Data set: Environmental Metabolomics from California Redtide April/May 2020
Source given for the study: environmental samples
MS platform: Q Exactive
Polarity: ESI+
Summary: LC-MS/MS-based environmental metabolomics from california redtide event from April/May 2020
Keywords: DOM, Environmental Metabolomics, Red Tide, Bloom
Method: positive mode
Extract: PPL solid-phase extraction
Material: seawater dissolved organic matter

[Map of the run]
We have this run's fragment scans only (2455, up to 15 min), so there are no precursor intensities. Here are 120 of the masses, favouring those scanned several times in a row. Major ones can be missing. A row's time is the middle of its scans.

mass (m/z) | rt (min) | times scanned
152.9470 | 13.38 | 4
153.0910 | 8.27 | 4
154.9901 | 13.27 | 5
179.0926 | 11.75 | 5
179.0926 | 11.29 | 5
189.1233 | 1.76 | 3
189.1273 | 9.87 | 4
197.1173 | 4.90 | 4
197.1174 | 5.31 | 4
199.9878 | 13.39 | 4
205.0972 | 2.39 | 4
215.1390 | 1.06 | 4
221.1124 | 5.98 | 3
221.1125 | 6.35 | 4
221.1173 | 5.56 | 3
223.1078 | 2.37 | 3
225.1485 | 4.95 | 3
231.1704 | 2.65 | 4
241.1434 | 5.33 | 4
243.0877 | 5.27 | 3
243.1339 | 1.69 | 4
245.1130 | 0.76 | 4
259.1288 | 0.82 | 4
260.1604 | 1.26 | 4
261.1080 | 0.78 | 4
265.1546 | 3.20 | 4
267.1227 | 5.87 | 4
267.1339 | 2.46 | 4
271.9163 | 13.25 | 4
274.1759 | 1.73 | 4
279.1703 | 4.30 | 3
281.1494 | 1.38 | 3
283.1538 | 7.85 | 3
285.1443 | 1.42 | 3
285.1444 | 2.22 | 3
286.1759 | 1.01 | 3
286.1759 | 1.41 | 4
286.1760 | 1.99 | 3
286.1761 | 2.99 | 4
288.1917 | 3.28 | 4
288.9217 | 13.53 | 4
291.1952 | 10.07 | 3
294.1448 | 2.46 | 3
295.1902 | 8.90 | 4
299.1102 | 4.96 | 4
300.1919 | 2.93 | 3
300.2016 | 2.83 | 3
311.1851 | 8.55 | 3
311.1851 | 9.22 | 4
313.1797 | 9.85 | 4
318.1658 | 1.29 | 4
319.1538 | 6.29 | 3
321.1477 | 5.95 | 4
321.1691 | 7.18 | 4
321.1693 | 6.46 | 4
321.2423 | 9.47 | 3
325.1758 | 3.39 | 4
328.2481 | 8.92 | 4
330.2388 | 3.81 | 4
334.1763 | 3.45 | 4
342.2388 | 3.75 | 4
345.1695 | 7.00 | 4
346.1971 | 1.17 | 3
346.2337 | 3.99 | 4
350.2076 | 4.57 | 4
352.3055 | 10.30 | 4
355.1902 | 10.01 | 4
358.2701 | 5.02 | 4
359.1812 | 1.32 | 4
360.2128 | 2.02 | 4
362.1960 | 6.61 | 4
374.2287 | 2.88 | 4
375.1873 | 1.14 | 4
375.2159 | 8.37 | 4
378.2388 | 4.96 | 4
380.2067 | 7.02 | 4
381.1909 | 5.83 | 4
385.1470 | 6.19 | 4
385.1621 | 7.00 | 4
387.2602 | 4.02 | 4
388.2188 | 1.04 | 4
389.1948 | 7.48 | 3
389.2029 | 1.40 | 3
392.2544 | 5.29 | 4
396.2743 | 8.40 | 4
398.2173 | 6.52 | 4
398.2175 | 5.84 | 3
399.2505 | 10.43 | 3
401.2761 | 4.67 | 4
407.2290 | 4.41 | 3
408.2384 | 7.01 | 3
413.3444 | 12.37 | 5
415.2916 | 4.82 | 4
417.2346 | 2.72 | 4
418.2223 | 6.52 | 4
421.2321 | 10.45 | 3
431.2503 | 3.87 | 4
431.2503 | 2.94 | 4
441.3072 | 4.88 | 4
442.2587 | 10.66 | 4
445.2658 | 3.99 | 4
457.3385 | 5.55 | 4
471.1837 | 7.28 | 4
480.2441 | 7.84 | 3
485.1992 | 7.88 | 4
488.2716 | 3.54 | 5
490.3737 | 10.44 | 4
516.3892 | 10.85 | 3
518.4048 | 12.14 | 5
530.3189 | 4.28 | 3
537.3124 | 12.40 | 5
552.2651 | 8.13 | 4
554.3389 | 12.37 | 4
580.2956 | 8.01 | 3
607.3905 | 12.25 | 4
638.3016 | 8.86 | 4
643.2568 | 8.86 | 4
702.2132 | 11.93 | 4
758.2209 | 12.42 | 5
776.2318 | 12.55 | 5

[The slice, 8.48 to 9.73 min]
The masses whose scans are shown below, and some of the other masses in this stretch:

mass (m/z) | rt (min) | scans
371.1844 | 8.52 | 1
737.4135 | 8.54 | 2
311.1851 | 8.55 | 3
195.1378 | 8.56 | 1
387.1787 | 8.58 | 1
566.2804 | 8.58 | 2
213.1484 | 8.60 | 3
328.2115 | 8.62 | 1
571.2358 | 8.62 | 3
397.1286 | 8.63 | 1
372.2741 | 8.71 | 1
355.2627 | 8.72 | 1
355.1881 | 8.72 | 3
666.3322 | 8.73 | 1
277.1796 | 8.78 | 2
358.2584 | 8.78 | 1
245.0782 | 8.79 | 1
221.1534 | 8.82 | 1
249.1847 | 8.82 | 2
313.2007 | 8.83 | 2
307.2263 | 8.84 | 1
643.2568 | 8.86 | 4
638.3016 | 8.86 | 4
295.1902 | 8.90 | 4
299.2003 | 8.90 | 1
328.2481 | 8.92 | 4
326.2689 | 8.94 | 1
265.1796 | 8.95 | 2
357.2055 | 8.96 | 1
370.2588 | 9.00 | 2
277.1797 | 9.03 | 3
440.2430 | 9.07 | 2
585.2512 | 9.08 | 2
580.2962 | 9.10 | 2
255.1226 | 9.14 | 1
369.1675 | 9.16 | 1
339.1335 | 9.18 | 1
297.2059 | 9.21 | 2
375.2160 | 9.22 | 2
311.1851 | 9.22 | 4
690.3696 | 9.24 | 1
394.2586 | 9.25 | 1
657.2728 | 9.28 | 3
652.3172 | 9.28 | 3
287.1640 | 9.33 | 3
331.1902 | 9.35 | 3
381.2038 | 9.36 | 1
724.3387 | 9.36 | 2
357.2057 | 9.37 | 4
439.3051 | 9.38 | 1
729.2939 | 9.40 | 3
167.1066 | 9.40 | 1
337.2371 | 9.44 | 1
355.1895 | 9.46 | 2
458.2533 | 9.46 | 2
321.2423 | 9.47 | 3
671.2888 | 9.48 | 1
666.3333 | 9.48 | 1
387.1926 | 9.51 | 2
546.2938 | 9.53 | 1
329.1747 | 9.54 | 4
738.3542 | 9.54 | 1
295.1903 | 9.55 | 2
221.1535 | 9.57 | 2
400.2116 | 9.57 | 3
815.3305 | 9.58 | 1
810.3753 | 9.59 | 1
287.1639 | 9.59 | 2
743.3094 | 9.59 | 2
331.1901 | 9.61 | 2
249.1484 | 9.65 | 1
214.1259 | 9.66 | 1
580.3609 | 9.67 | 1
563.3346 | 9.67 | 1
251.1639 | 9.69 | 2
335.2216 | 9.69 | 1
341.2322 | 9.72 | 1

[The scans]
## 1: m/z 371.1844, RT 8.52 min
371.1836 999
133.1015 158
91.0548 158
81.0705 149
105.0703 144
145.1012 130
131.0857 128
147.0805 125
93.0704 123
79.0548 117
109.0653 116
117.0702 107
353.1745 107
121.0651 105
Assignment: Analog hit: Verrucarol | CC1=CC2OC3CC(O)C(C)(C2(CO)CC1)C31CO1 | [M+H]+ | delta +104.0262 | +C7H4O. So [M+H]+ of C22H26O5. The link is tentative.
Peak formulas, by exact mass:
  79.0548 = C6H7+
  81.0705 = C6H9+
  91.0548 = C7H7+
  93.0704 = C7H9+
  105.0703 = C8H9+
  109.0653 = C7H9O+
  121.0651 = C8H9O+
  131.0857 = C10H11+
  133.1015 = C10H13+
  145.1012 = C11H13+
  147.0805 = C10H11O+
  353.1745 = C22H25O4+ (loss of H2O)
  371.1836 = C22H27O5+ (precursor)

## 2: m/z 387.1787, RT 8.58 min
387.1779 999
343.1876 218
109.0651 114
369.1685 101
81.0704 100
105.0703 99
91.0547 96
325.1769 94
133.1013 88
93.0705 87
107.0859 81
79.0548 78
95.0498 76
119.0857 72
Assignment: Ion C20H28NaO6+, likely [M+Na]+ of C20H28O6; structure open. (p = 0.95).
Peak formulas, by exact mass:
  79.0548 = C6H7+
  81.0704 = C6H9+
  91.0547 = C7H7+
  93.0705 = C7H9+
  95.0498 = C6H7O+
  105.0703 = C8H9+
  107.0859 = C8H11+
  109.0651 = C7H9O+
  119.0857 = C9H11+
  133.1013 = C10H13+
  325.1769 = C19H26NaO3+ (loss of CH2O3)
  343.1876 = C19H28NaO4+ (loss of CO2)
  369.1685 = C20H26NaO5+ (loss of H2O)
  387.1779 = C20H28NaO6+ (precursor)

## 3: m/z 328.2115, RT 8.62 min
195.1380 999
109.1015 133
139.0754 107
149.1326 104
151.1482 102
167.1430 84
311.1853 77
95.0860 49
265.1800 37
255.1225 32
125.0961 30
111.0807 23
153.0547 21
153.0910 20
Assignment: Composition C17H30NO5+; not identified further. (p = 0.98).
Peak formulas, by exact mass:
  95.0860 = C7H11+
  109.1015 = C8H13+
  139.0754 = C8H11O2+
  149.1326 = C11H17+
  151.1482 = C11H19+
  167.1430 = C11H19O+
  195.1380 = C12H19O2+
  311.1853 = C17H27O5+ (loss of NH3)

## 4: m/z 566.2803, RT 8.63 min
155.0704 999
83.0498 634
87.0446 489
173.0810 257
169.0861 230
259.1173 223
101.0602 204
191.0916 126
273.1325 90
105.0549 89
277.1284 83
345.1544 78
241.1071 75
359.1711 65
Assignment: Ion C25H44NO13+, likely [M+NH4]+ of C25H40O13; structure open. (p = 0.99).
Peak formulas, by exact mass:
  83.0498 = C5H7O+
  87.0446 = C4H7O2+
  101.0602 = C5H9O2+
  105.0549 = C4H9O3+
  155.0704 = C8H11O3+
  169.0861 = C9H13O3+
  173.0810 = C8H13O4+
  191.0916 = C8H15O5+
  241.1071 = C12H17O5+
  259.1173 = C12H19O6+
  277.1284 = C12H21O7+
  345.1544 = C16H25O8+
  359.1711 = C17H27O8+

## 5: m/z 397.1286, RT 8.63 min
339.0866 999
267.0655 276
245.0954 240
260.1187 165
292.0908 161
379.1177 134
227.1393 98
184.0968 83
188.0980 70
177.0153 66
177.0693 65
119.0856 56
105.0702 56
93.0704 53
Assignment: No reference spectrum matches. No formula scored well. Losses from the precursor: H2O to 379.1177. Small ions: 119.0856 C9H11+, 105.0702 C8H9+, 93.0704 C7H9+.

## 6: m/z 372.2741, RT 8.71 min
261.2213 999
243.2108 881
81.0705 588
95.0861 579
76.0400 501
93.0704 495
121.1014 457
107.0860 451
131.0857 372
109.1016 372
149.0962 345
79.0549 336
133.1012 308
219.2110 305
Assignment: Composition C20H38NO5+; not identified further. (p = 1.00). Class: Carboxylic acids and derivatives.
Peak formulas, by exact mass:
  76.0400 = C2H6NO2+
  79.0549 = C6H7+
  81.0705 = C6H9+
  93.0704 = C7H9+
  95.0861 = C7H11+
  107.0860 = C8H11+
  109.1016 = C8H13+
  121.1014 = C9H13+
  131.0857 = C10H11+
  133.1012 = C10H13+
  149.0962 = C10H13O+
  219.2110 = C16H27+
  243.2108 = C18H27+
  261.2213 = C18H29O+

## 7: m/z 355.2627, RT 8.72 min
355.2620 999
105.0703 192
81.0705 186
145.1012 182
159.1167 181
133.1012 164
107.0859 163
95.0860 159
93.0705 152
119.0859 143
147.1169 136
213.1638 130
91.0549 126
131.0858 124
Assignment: Composition C24H35O2+; not identified further. (p = 1.00).
Peak formulas, by exact mass:
  81.0705 = C6H9+
  91.0549 = C7H7+
  93.0705 = C7H9+
  95.0860 = C7H11+
  105.0703 = C8H9+
  107.0859 = C8H11+
  119.0859 = C9H11+
  131.0858 = C10H11+
  133.1012 = C10H13+
  145.1012 = C11H13+
  147.1169 = C11H15+
  159.1167 = C12H15+
  213.1638 = C16H21+
  355.2620 = C24H35O2+ (precursor)
Chance of each structure for C24H38O4 [M+H-2H2O]+:
  Apocholic acid, CC(CCC(=O)O)C1CCC2=C3CCC4CC(O)CCC4(C)C3CC(O)C21C: 0.08
  3beta,7alpha-Dihydroxychol-4-en-24-oic Acid, CC(CCC(=O)O)C1CCC2C3C(O)CC4=CC(O)CCC4(C)C3CCC12C: 0.06
  CC(CCC(=O)O)C1CCC2C3C4OC4C4CC(O)CCC4(C)C3CCC12C: 0.04
  3beta,6beta-Dihydroxychol-4-en-24-oic Acid, CC(CCC(=O)O)C1CCC2C3CC(O)C4=CC(O)CCC4(C)C3CCC12C: 0.04
  none of these: 0.78

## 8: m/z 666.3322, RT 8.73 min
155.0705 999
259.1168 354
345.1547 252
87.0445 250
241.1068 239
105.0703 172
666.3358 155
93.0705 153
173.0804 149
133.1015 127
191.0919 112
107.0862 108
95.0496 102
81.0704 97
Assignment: Ion C30H52NO15+, likely [M+NH4]+ of C30H48O15; structure open. (p = 0.95).
Peak formulas, by exact mass:
  81.0704 = C6H9+
  87.0445 = C4H7O2+
  93.0705 = C7H9+
  95.0496 = C6H7O+
  105.0703 = C8H9+
  107.0862 = C8H11+
  133.1015 = C10H13+
  155.0705 = C8H11O3+
  173.0804 = C8H13O4+
  191.0919 = C8H15O5+
  241.1068 = C12H17O5+
  345.1547 = C16H25O8+
  666.3358 = C30H52NO15+ (precursor)
Chance of each structure for C30H48O15 [M+NH4]+:
  CCOC(=O)CC(C)OC(=O)CC(C)OC(=O)CC(C)OC(=O)CC(C)OC(=O)CC(C)OC(=O)CC(C)OC(=O)CC(C)O (in silico): 0.14
  none of these: 0.86

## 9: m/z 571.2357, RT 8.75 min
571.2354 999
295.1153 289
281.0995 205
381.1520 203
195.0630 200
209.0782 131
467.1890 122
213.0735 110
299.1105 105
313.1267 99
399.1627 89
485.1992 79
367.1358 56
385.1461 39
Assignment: Elutes with scan 4, and together they fit one molecule, C25H40O13, as [M+NH4]+ there and [M+Na]+ here. So this ion is probably C25H40NaO13+.
Peak formulas, by exact mass:
  195.0630 = C8H12NaO4+
  209.0782 = C9H14NaO4+
  213.0735 = C8H14NaO5+
  281.0995 = C12H18NaO6+
  295.1153 = C13H20NaO6+
  299.1105 = C12H20NaO7+
  313.1267 = C13H22NaO7+
  367.1358 = C16H24NaO8+
  381.1520 = C17H26NaO8+
  399.1627 = C17H28NaO9+
  467.1890 = C21H32NaO10+
  485.1992 = C21H34NaO11+ (loss of C4H6O2)
  571.2354 = C25H40NaO13+ (precursor)
Chance of each structure for C25H40O13 [M+Na]+:
  COC(=O)CC(C)OC(=O)CC(C)OC(=O)CC(C)OC(=O)CC(C)OC(=O)CC(C)OC(=O)CC(C)O (in silico): 0.08
  CCC(O)C(=O)OC(CC)C(=O)OC(CC)C(=O)OC(CC)C(=O)OC(CC)C(=O)OC(CC)C(=O)OC: 0.05
  none of these: 0.87

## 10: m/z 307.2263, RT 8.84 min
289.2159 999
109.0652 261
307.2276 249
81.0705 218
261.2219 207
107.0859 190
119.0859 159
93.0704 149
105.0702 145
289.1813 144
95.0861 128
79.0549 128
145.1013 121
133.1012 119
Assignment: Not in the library, but it fragments like 8-[3-oxo-2-[(E)-pent-2-enyl]cyclopenten-1-yl]octanoic acid (CCC=CCC1=C(CCCCCCCC(=O)O)CCC1=O) offset by +14.0157 = +CH2. That gives C19H30O3 ([M+H]+). Suggests one more CH2 (methylated form or homolog). The scaffold is a hypothesis.
Peak formulas, by exact mass:
  79.0549 = C6H7+
  81.0705 = C6H9+
  93.0704 = C7H9+
  95.0861 = C7H11+
  105.0702 = C8H9+
  107.0859 = C8H11+
  109.0652 = C7H9O+
  119.0859 = C9H11+
  133.1012 = C10H13+
  145.1013 = C11H13+
  261.2219 = C18H29O+ (loss of CH2O2)
  289.2159 = C19H29O2+ (loss of H2O)
  307.2276 = C19H31O3+ (precursor)

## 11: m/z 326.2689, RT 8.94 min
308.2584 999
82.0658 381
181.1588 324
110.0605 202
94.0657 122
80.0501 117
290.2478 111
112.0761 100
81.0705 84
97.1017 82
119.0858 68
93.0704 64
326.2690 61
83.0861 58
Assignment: Composition C19H36NO3+; not identified further. (p = 0.99).
Peak formulas, by exact mass:
  80.0501 = C5H6N+
  81.0705 = C6H9+
  82.0658 = C5H8N+
  83.0861 = C6H11+
  93.0704 = C7H9+
  94.0657 = C6H8N+
  97.1017 = C7H13+
  110.0605 = C6H8NO+
  112.0761 = C6H10NO+
  119.0858 = C9H11+
  181.1588 = C12H21O+
  290.2478 = C19H32NO+ (loss of 2 H2O)
  308.2584 = C19H34NO2+ (loss of H2O)
  326.2690 = C19H36NO3+ (precursor)

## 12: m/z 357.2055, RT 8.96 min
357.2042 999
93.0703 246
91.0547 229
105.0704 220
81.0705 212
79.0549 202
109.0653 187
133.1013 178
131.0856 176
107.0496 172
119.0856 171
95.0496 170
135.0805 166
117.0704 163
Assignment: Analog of Gestoden (C#CC1(O)C=CC2C3CC=C4CC(=O)CCC4C3CCC21CC); mass difference +46.0055, +CH2O2. Formula C22H28O4, [M+H]+. The scaffold is a hypothesis.
Peak formulas, by exact mass:
  79.0549 = C6H7+
  81.0705 = C6H9+
  91.0547 = C7H7+
  93.0703 = C7H9+
  105.0704 = C8H9+
  107.0496 = C7H7O+
  109.0653 = C7H9O+
  117.0704 = C9H9+
  119.0856 = C9H11+
  131.0856 = C10H11+
  133.1013 = C10H13+
  135.0805 = C9H11O+
  357.2042 = C22H29O4+ (precursor)

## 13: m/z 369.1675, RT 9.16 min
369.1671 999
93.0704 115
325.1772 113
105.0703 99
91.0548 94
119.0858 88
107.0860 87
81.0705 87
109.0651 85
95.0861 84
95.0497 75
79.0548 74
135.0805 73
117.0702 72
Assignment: Ion C20H26NaO5+, likely [M+Na]+ of C20H26O5; structure open. (p = 0.75).
Peak formulas, by exact mass:
  79.0548 = C6H7+
  81.0705 = C6H9+
  91.0548 = C7H7+
  93.0704 = C7H9+
  95.0497 = C6H7O+
  95.0861 = C7H11+
  105.0703 = C8H9+
  107.0860 = C8H11+
  109.0651 = C7H9O+
  117.0702 = C9H9+
  119.0858 = C9H11+
  135.0805 = C9H11O+
  325.1772 = C19H26NaO3+ (loss of CO2)
  369.1671 = C20H26NaO5+ (precursor)

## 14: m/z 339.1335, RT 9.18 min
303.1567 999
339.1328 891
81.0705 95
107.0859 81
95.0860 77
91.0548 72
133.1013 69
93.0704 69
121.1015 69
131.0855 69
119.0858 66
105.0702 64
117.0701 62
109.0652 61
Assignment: Ion C16H25ClNaO4+, likely [M+Na]+ of C16H25ClO4; structure open. (p = 0.82).
Peak formulas, by exact mass:
  81.0705 = C6H9+
  91.0548 = C7H7+
  93.0704 = C7H9+
  95.0860 = C7H11+
  105.0702 = C8H9+
  107.0859 = C8H11+
  109.0652 = C7H9O+
  117.0701 = C9H9+
  119.0858 = C9H11+
  121.1015 = C9H13+
  131.0855 = C10H11+
  133.1013 = C10H13+
  303.1567 = C16H24NaO4+ (loss of HCl)
  339.1328 = C16H25ClNaO4+ (precursor)

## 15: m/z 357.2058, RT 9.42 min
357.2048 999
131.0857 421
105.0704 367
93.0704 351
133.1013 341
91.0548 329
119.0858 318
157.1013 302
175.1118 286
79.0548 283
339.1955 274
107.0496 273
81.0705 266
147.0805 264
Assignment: Composition C22H29O4+; not identified further. (p = 1.00).
Peak formulas, by exact mass:
  79.0548 = C6H7+
  81.0705 = C6H9+
  91.0548 = C7H7+
  93.0704 = C7H9+
  105.0704 = C8H9+
  107.0496 = C7H7O+
  119.0858 = C9H11+
  131.0857 = C10H11+
  133.1013 = C10H13+
  147.0805 = C10H11O+
  157.1013 = C12H13+
  175.1118 = C12H15O+
  339.1955 = C22H27O3+ (loss of H2O)
  357.2048 = C22H29O4+ (precursor)

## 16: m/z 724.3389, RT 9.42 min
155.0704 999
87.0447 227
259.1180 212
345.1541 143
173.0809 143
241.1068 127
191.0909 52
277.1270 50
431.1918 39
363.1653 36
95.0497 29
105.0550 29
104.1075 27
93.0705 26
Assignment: Ion C32H54NO17+, likely [M+NH4]+ of C32H50O17; structure open. (p = 0.97). Class: Carboxylic acids and derivatives.
Peak formulas, by exact mass:
  87.0447 = C4H7O2+
  155.0704 = C8H11O3+
  173.0809 = C8H13O4+
  191.0909 = C8H15O5+
  241.1068 = C12H17O5+
  259.1180 = C12H19O6+
  345.1541 = C16H25O8+
Chance of each structure for C32H50O17 [M+NH4]+:
  CC(O)CC(=O)OC(C)CC(=O)OC(C)CC(=O)OC(C)CC(=O)OC(C)CC(=O)OC(C)CC(=O)OC(C)CC(=O)OC(C)CC(=O)O (in silico): 0.24
  none of these: 0.76

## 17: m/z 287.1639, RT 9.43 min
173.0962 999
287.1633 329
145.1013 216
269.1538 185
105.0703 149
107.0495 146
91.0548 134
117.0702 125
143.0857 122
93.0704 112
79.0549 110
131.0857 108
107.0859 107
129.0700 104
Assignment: Composition C18H23O3+; not identified further. (p = 1.00).
Peak formulas, by exact mass:
  79.0549 = C6H7+
  91.0548 = C7H7+
  93.0704 = C7H9+
  105.0703 = C8H9+
  107.0495 = C7H7O+
  107.0859 = C8H11+
  117.0702 = C9H9+
  129.0700 = C10H9+
  131.0857 = C10H11+
  143.0857 = C11H11+
  145.1013 = C11H13+
  173.0962 = C12H13O+
  269.1538 = C18H21O2+ (loss of H2O)
  287.1633 = C18H23O3+ (precursor)

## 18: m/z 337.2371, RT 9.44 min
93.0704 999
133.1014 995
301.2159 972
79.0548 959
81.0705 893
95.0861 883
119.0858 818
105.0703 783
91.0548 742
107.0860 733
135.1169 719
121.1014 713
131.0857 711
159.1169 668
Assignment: Composition C20H33O4+; not identified further. (p = 1.00).
Peak formulas, by exact mass:
  79.0548 = C6H7+
  81.0705 = C6H9+
  91.0548 = C7H7+
  93.0704 = C7H9+
  95.0861 = C7H11+
  105.0703 = C8H9+
  107.0860 = C8H11+
  119.0858 = C9H11+
  121.1014 = C9H13+
  131.0857 = C10H11+
  133.1014 = C10H13+
  135.1169 = C10H15+
  159.1169 = C12H15+
  301.2159 = C20H29O2+ (loss of 2 H2O)

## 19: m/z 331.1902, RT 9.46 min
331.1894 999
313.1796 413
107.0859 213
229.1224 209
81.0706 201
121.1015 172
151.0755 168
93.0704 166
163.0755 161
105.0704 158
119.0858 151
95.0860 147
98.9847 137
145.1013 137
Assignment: Composition C20H27O4+; not identified further. (p = 0.99).
Peak formulas, by exact mass:
  81.0706 = C6H9+
  93.0704 = C7H9+
  95.0860 = C7H11+
  105.0704 = C8H9+
  107.0859 = C8H11+
  119.0858 = C9H11+
  121.1015 = C9H13+
  145.1013 = C11H13+
  151.0755 = C9H11O2+
  163.0755 = C10H11O2+
  229.1224 = C15H17O2+
  313.1796 = C20H25O3+ (loss of H2O)
  331.1894 = C20H27O4+ (precursor)

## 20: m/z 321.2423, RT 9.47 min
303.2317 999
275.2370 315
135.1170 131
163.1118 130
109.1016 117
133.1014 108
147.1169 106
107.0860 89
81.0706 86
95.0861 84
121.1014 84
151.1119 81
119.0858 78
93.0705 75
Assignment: Ion C20H33O3+, likely [M+H]+ of C20H32O3; structure open. (p = 0.88).
Peak formulas, by exact mass:
  81.0706 = C6H9+
  93.0705 = C7H9+
  95.0861 = C7H11+
  107.0860 = C8H11+
  109.1016 = C8H13+
  119.0858 = C9H11+
  121.1014 = C9H13+
  133.1014 = C10H13+
  135.1170 = C10H15+
  147.1169 = C11H15+
  151.1119 = C10H15O+
  163.1118 = C11H15O+
  275.2370 = C19H31O+ (loss of CH2O2)
  303.2317 = C20H31O2+ (loss of H2O)
Chance of each structure for C20H32O3 [M+H]+:
  12,15-Epoxy-13,14-dimethyloctadeca-12,14,16-trienoic acid, CC=Cc1oc(CCCCCCCCCCC(=O)O)c(C)c1C: 0.41
  6-Oxocativic acid, CC1=CC(=O)C2C(C)(C)CCCC2(C)C1CCC(C)CC(=O)O: 0.06
  none of these: 0.53

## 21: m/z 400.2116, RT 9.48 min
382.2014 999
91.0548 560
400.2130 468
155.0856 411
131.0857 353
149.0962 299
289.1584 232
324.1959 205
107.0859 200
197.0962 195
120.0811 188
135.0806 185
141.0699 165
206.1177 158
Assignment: Composition C23H30NO5+; not identified further. (p = 0.99).
Peak formulas, by exact mass:
  91.0548 = C7H7+
  107.0859 = C8H11+
  120.0811 = C8H10N+
  131.0857 = C10H11+
  135.0806 = C9H11O+
  141.0699 = C11H9+
  149.0962 = C10H13O+
  155.0856 = C12H11+
  197.0962 = C14H13O+
  206.1177 = C12H16NO2+
  289.1584 = C21H21O+
  324.1959 = C21H26NO2+ (loss of C2H4O3)
  382.2014 = C23H28NO4+ (loss of H2O)
  400.2130 = C23H30NO5+ (precursor)

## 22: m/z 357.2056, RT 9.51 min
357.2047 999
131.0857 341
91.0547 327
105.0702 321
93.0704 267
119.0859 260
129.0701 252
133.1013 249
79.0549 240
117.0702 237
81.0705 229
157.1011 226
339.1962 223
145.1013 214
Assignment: Composition C22H29O4+; not identified further. (p = 1.00).
Peak formulas, by exact mass:
  79.0549 = C6H7+
  81.0705 = C6H9+
  91.0547 = C7H7+
  93.0704 = C7H9+
  105.0702 = C8H9+
  117.0702 = C9H9+
  119.0859 = C9H11+
  129.0701 = C10H9+
  131.0857 = C10H11+
  133.1013 = C10H13+
  145.1013 = C11H13+
  157.1011 = C12H13+
  339.1962 = C22H27O3+ (loss of H2O)
  357.2047 = C22H29O4+ (precursor)

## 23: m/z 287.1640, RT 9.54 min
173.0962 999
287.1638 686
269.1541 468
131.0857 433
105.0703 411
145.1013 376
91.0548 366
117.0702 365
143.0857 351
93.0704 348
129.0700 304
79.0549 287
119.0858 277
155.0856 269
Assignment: Composition C18H23O3+; not identified further. (p = 1.00).
Peak formulas, by exact mass:
  79.0549 = C6H7+
  91.0548 = C7H7+
  93.0704 = C7H9+
  105.0703 = C8H9+
  117.0702 = C9H9+
  119.0858 = C9H11+
  129.0700 = C10H9+
  131.0857 = C10H11+
  143.0857 = C11H11+
  145.1013 = C11H13+
  155.0856 = C12H11+
  173.0962 = C12H13O+
  269.1541 = C18H21O2+ (loss of H2O)
  287.1638 = C18H23O3+ (precursor)

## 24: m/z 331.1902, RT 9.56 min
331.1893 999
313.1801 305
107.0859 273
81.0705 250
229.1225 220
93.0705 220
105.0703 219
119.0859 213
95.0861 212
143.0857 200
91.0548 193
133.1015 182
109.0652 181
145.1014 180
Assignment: Composition C20H27O4+; not identified further. (p = 0.99).
Peak formulas, by exact mass:
  81.0705 = C6H9+
  91.0548 = C7H7+
  93.0705 = C7H9+
  95.0861 = C7H11+
  105.0703 = C8H9+
  107.0859 = C8H11+
  109.0652 = C7H9O+
  119.0859 = C9H11+
  133.1015 = C10H13+
  143.0857 = C11H11+
  145.1014 = C11H13+
  229.1225 = C15H17O2+
  313.1801 = C20H25O3+ (loss of H2O)
  331.1893 = C20H27O4+ (precursor)

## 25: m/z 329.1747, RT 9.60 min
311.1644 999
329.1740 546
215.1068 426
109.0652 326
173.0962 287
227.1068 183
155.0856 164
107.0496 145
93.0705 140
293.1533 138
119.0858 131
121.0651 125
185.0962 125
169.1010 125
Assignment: Composition C20H25O4+; not identified further. (p = 1.00).
Peak formulas, by exact mass:
  93.0705 = C7H9+
  107.0496 = C7H7O+
  109.0652 = C7H9O+
  119.0858 = C9H11+
  121.0651 = C8H9O+
  155.0856 = C12H11+
  169.1010 = C13H13+
  173.0962 = C12H13O+
  185.0962 = C13H13O+
  215.1068 = C14H15O2+
  227.1068 = C15H15O2+
  293.1533 = C20H21O2+ (loss of 2 H2O)
  311.1644 = C20H23O3+ (loss of H2O)
  329.1740 = C20H25O4+ (precursor)

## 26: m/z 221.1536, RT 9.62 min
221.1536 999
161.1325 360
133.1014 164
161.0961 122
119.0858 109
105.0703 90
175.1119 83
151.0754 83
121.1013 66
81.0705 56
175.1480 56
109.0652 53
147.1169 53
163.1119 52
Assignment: Composition C14H21O2+; not identified further. (p = 1.00).
Peak formulas, by exact mass:
  81.0705 = C6H9+
  105.0703 = C8H9+
  109.0652 = C7H9O+
  119.0858 = C9H11+
  121.1013 = C9H13+
  133.1014 = C10H13+ (loss of C4H8O2)
  147.1169 = C11H15+ (loss of C3H6O2)
  151.0754 = C9H11O2+ (loss of C5H10)
  161.0961 = C11H13O+ (loss of C3H8O)
  161.1325 = C12H17+ (loss of C2H4O2)
  163.1119 = C11H15O+ (loss of C3H6O)
  175.1119 = C12H15O+ (loss of C2H6O)
  175.1480 = C13H19+ (loss of CH2O2)
  221.1536 = C14H21O2+ (precursor)

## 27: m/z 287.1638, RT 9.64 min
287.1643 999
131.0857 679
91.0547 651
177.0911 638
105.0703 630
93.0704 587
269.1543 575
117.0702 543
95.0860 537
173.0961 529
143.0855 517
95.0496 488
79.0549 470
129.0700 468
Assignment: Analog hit: 9-hydroxy-1,4a-dimethyl-7-propan-2-yl-2,3,4,9,10,10a-hexahydrophenanthrene-1-carboxylic acid | CC(C)c1ccc2c(c1)C(O)CC1C(C)(C(=O)O)CCCC21C | [M+H]+ | delta -30.0470 | -C2H6. Formula C18H22O3, [M+H]+. Treat the relationship as a lead only.
Peak formulas, by exact mass:
  79.0549 = C6H7+
  91.0547 = C7H7+
  93.0704 = C7H9+
  95.0496 = C6H7O+
  95.0860 = C7H11+
  105.0703 = C8H9+
  117.0702 = C9H9+
  129.0700 = C10H9+
  131.0857 = C10H11+
  143.0855 = C11H11+
  173.0961 = C12H13O+
  287.1643 = C18H23O3+ (precursor)

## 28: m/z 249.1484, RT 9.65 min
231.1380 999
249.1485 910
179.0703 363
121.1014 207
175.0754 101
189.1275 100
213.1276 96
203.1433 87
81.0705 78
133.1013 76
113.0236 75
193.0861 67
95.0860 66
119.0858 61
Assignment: Ion C15H21O3+, likely [M+H]+ of C15H20O3; structure open. (p = 0.77).
Peak formulas, by exact mass:
  81.0705 = C6H9+
  95.0860 = C7H11+
  113.0236 = C5H5O3+
  119.0858 = C9H11+
  121.1014 = C9H13+
  133.1013 = C10H13+
  175.0754 = C11H11O2+ (loss of C4H10O)
  179.0703 = C10H11O3+ (loss of C5H10)
  189.1275 = C13H17O+ (loss of C2H4O2)
  193.0861 = C11H13O3+ (loss of C4H8)
  203.1433 = C14H19O+ (loss of CH2O2)
  213.1276 = C15H17O+ (loss of 2 H2O)
  231.1380 = C15H19O2+ (loss of H2O)
  249.1485 = C15H21O3+ (precursor)

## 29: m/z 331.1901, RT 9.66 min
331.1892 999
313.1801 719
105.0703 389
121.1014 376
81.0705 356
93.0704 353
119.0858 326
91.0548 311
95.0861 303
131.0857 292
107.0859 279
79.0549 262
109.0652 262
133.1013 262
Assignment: Composition C20H27O4+; not identified further. (p = 1.00).
Peak formulas, by exact mass:
  79.0549 = C6H7+
  81.0705 = C6H9+
  91.0548 = C7H7+
  93.0704 = C7H9+
  95.0861 = C7H11+
  105.0703 = C8H9+
  107.0859 = C8H11+
  109.0652 = C7H9O+
  119.0858 = C9H11+
  121.1014 = C9H13+
  131.0857 = C10H11+
  133.1013 = C10H13+
  313.1801 = C20H25O3+ (loss of H2O)
  331.1892 = C20H27O4+ (precursor)

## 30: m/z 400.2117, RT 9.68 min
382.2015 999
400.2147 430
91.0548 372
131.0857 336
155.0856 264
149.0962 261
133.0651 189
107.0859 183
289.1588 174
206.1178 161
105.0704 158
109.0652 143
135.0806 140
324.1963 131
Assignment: Composition C23H30NO5+; not identified further. (p = 0.99).
Peak formulas, by exact mass:
  91.0548 = C7H7+
  105.0704 = C8H9+
  107.0859 = C8H11+
  109.0652 = C7H9O+
  131.0857 = C10H11+
  133.0651 = C9H9O+
  135.0806 = C9H11O+
  149.0962 = C10H13O+
  155.0856 = C12H11+
  206.1178 = C12H16NO2+
  289.1588 = C21H21O+
  324.1963 = C21H26NO2+ (loss of C2H4O3)
  382.2015 = C23H28NO4+ (loss of H2O)
  400.2147 = C23H30NO5+ (precursor)

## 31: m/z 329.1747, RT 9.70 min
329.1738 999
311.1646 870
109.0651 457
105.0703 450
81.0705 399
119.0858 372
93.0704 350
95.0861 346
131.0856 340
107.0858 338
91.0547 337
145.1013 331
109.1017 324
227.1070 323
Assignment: Composition C20H25O4+; not identified further. (p = 1.00).
Peak formulas, by exact mass:
  81.0705 = C6H9+
  91.0547 = C7H7+
  93.0704 = C7H9+
  95.0861 = C7H11+
  105.0703 = C8H9+
  107.0858 = C8H11+
  109.0651 = C7H9O+
  109.1017 = C8H13+
  119.0858 = C9H11+
  131.0856 = C10H11+
  145.1013 = C11H13+
  227.1070 = C15H15O2+
  311.1646 = C20H23O3+ (loss of H2O)
  329.1738 = C20H25O4+ (precursor)

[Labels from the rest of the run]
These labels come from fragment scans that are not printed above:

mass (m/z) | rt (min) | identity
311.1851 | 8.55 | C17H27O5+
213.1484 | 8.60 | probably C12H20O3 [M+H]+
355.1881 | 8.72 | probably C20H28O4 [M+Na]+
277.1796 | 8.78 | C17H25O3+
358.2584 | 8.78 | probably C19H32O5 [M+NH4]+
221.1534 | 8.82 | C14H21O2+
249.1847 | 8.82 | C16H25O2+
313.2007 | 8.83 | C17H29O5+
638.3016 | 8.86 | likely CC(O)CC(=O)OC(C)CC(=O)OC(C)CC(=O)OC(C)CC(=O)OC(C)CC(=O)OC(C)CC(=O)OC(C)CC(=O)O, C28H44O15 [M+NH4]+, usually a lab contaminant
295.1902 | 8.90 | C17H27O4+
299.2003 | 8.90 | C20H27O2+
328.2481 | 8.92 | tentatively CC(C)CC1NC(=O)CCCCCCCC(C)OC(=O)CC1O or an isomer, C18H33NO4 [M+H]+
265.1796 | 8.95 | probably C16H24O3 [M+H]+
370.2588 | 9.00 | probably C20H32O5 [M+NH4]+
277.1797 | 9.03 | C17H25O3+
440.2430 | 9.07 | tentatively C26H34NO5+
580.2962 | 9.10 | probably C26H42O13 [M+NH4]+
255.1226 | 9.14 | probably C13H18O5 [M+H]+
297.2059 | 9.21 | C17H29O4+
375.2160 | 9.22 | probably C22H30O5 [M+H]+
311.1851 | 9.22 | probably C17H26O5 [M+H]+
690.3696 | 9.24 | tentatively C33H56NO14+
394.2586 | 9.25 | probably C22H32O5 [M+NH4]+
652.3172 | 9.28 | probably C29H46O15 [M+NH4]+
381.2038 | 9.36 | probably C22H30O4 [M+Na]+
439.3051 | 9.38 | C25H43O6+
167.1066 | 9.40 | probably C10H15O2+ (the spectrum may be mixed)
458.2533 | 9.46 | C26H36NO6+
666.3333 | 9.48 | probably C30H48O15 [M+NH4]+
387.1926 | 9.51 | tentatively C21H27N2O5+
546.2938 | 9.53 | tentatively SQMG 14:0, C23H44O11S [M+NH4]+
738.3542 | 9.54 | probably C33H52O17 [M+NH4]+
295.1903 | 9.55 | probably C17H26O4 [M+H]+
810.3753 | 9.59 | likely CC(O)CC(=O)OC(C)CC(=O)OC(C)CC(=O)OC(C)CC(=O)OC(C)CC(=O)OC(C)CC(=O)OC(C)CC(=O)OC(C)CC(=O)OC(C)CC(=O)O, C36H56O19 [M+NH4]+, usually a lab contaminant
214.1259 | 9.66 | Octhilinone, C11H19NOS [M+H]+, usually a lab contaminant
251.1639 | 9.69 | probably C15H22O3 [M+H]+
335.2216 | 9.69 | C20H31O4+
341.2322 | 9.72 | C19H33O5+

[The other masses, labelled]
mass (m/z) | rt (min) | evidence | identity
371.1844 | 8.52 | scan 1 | probably C22H26O5 [M+H]+
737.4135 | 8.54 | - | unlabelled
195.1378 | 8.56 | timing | probably [M+H-H2O]+ of the molecule that gives 213.1484 (C12H20O3)
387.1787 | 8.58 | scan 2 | probably C20H28O6 [M+Na]+
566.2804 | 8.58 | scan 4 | probably C25H40O13 [M+NH4]+
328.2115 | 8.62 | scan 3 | C17H30NO5+
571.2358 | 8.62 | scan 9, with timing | probably [M+Na]+ of the molecule that gives 566.2804 (C25H40O13)
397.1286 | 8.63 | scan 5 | unlabelled
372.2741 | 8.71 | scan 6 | C20H38NO5+
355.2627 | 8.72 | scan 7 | C24H35O2+
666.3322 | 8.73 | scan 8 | probably C30H48O15 [M+NH4]+
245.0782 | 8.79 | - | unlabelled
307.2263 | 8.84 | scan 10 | probably C19H30O3 [M+H]+
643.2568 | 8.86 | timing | probably [M+Na]+ of the molecule that gives 638.3016 (C28H44O15), usually a lab contaminant
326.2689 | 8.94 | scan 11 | C19H36NO3+
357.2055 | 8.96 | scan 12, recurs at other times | probably C22H28O4 [M+H]+ (perhaps background, or a peak's tail)
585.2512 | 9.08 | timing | probably [M+Na]+ of the molecule that gives 580.2962 (C26H42O13)
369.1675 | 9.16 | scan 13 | probably C20H26O5 [M+Na]+
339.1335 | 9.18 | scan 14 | probably C16H25ClO4 [M+Na]+
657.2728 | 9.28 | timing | probably [M+Na]+ of the molecule that gives 652.3172 (C29H46O15)
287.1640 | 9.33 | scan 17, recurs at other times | C18H23O3+ (perhaps background, or a peak's tail)
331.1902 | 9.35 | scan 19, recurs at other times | C20H27O4+ (perhaps background, or a peak's tail)
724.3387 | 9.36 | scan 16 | probably C32H50O17 [M+NH4]+
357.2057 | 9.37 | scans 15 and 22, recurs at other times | C22H29O4+ (perhaps background, or a peak's tail)
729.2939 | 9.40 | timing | probably [M+Na]+ of the molecule that gives 724.3387 (C32H50O17)
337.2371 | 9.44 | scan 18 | C20H33O4+
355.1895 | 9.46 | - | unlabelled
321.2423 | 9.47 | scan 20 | probably C20H32O3 [M+H]+
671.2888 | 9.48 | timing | probably [M+Na]+ of the molecule that gives 666.3333 (C30H48O15)
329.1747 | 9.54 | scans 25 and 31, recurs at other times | C20H25O4+ (perhaps background, or a peak's tail)
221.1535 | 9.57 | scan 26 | C14H21O2+
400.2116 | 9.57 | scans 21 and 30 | C23H30NO5+
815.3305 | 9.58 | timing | probably [M+Na]+ of the molecule that gives 810.3753 (C36H56O19), usually a lab contaminant
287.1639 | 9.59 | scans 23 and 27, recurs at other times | probably C18H22O3 [M+H]+ (perhaps background, or a peak's tail)
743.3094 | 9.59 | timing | probably [M+Na]+ of the molecule that gives 738.3542 (C33H52O17)
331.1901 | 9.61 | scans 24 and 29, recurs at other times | C20H27O4+ (perhaps background, or a peak's tail)
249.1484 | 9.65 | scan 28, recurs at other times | probably C15H20O3 [M+H]+ (perhaps background, or a peak's tail)
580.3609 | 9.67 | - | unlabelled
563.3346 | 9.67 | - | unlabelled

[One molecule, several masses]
- At 8.58 min, 2 masses probably come from one molecule, C25H40O13: 566.2804 [M+NH4]+ and 571.2358 [M+Na]+.
- At 8.60 min, 2 masses probably come from one molecule, C12H20O3: 213.1484 [M+H]+ and 195.1378 [M+H-H2O]+.
- At 8.86 min, 2 masses probably come from one molecule, likely CC(O)CC(=O)OC(C)CC(=O)OC(C)CC(=O)OC(C)CC(=O)OC(C)CC(=O)OC(C)CC(=O)OC(C)CC(=O)O (C28H44O15), usually a lab contaminant: 638.3016 [M+NH4]+ and 643.2568 [M+Na]+.
- At 9.10 min, 2 masses probably come from one molecule, C26H42O13: 580.2962 [M+NH4]+ and 585.2512 [M+Na]+.
- At 9.28 min, 2 masses probably come from one molecule, C29H46O15: 652.3172 [M+NH4]+ and 657.2728 [M+Na]+.
- At 9.36 min, 2 masses probably come from one molecule, C32H50O17: 724.3387 [M+NH4]+ and 729.2939 [M+Na]+.
- At 9.48 min, 2 masses probably come from one molecule, C30H48O15: 666.3333 [M+NH4]+ and 671.2888 [M+Na]+.
- At 9.54 min, 2 masses probably come from one molecule, C33H52O17: 738.3542 [M+NH4]+ and 743.3094 [M+Na]+.
- At 9.59 min, 2 masses probably come from one molecule, likely CC(O)CC(=O)OC(C)CC(=O)OC(C)CC(=O)OC(C)CC(=O)OC(C)CC(=O)OC(C)CC(=O)OC(C)CC(=O)OC(C)CC(=O)OC(C)CC(=O)O (C36H56O19), usually a lab contaminant: 810.3753 [M+NH4]+ and 815.3305 [M+Na]+.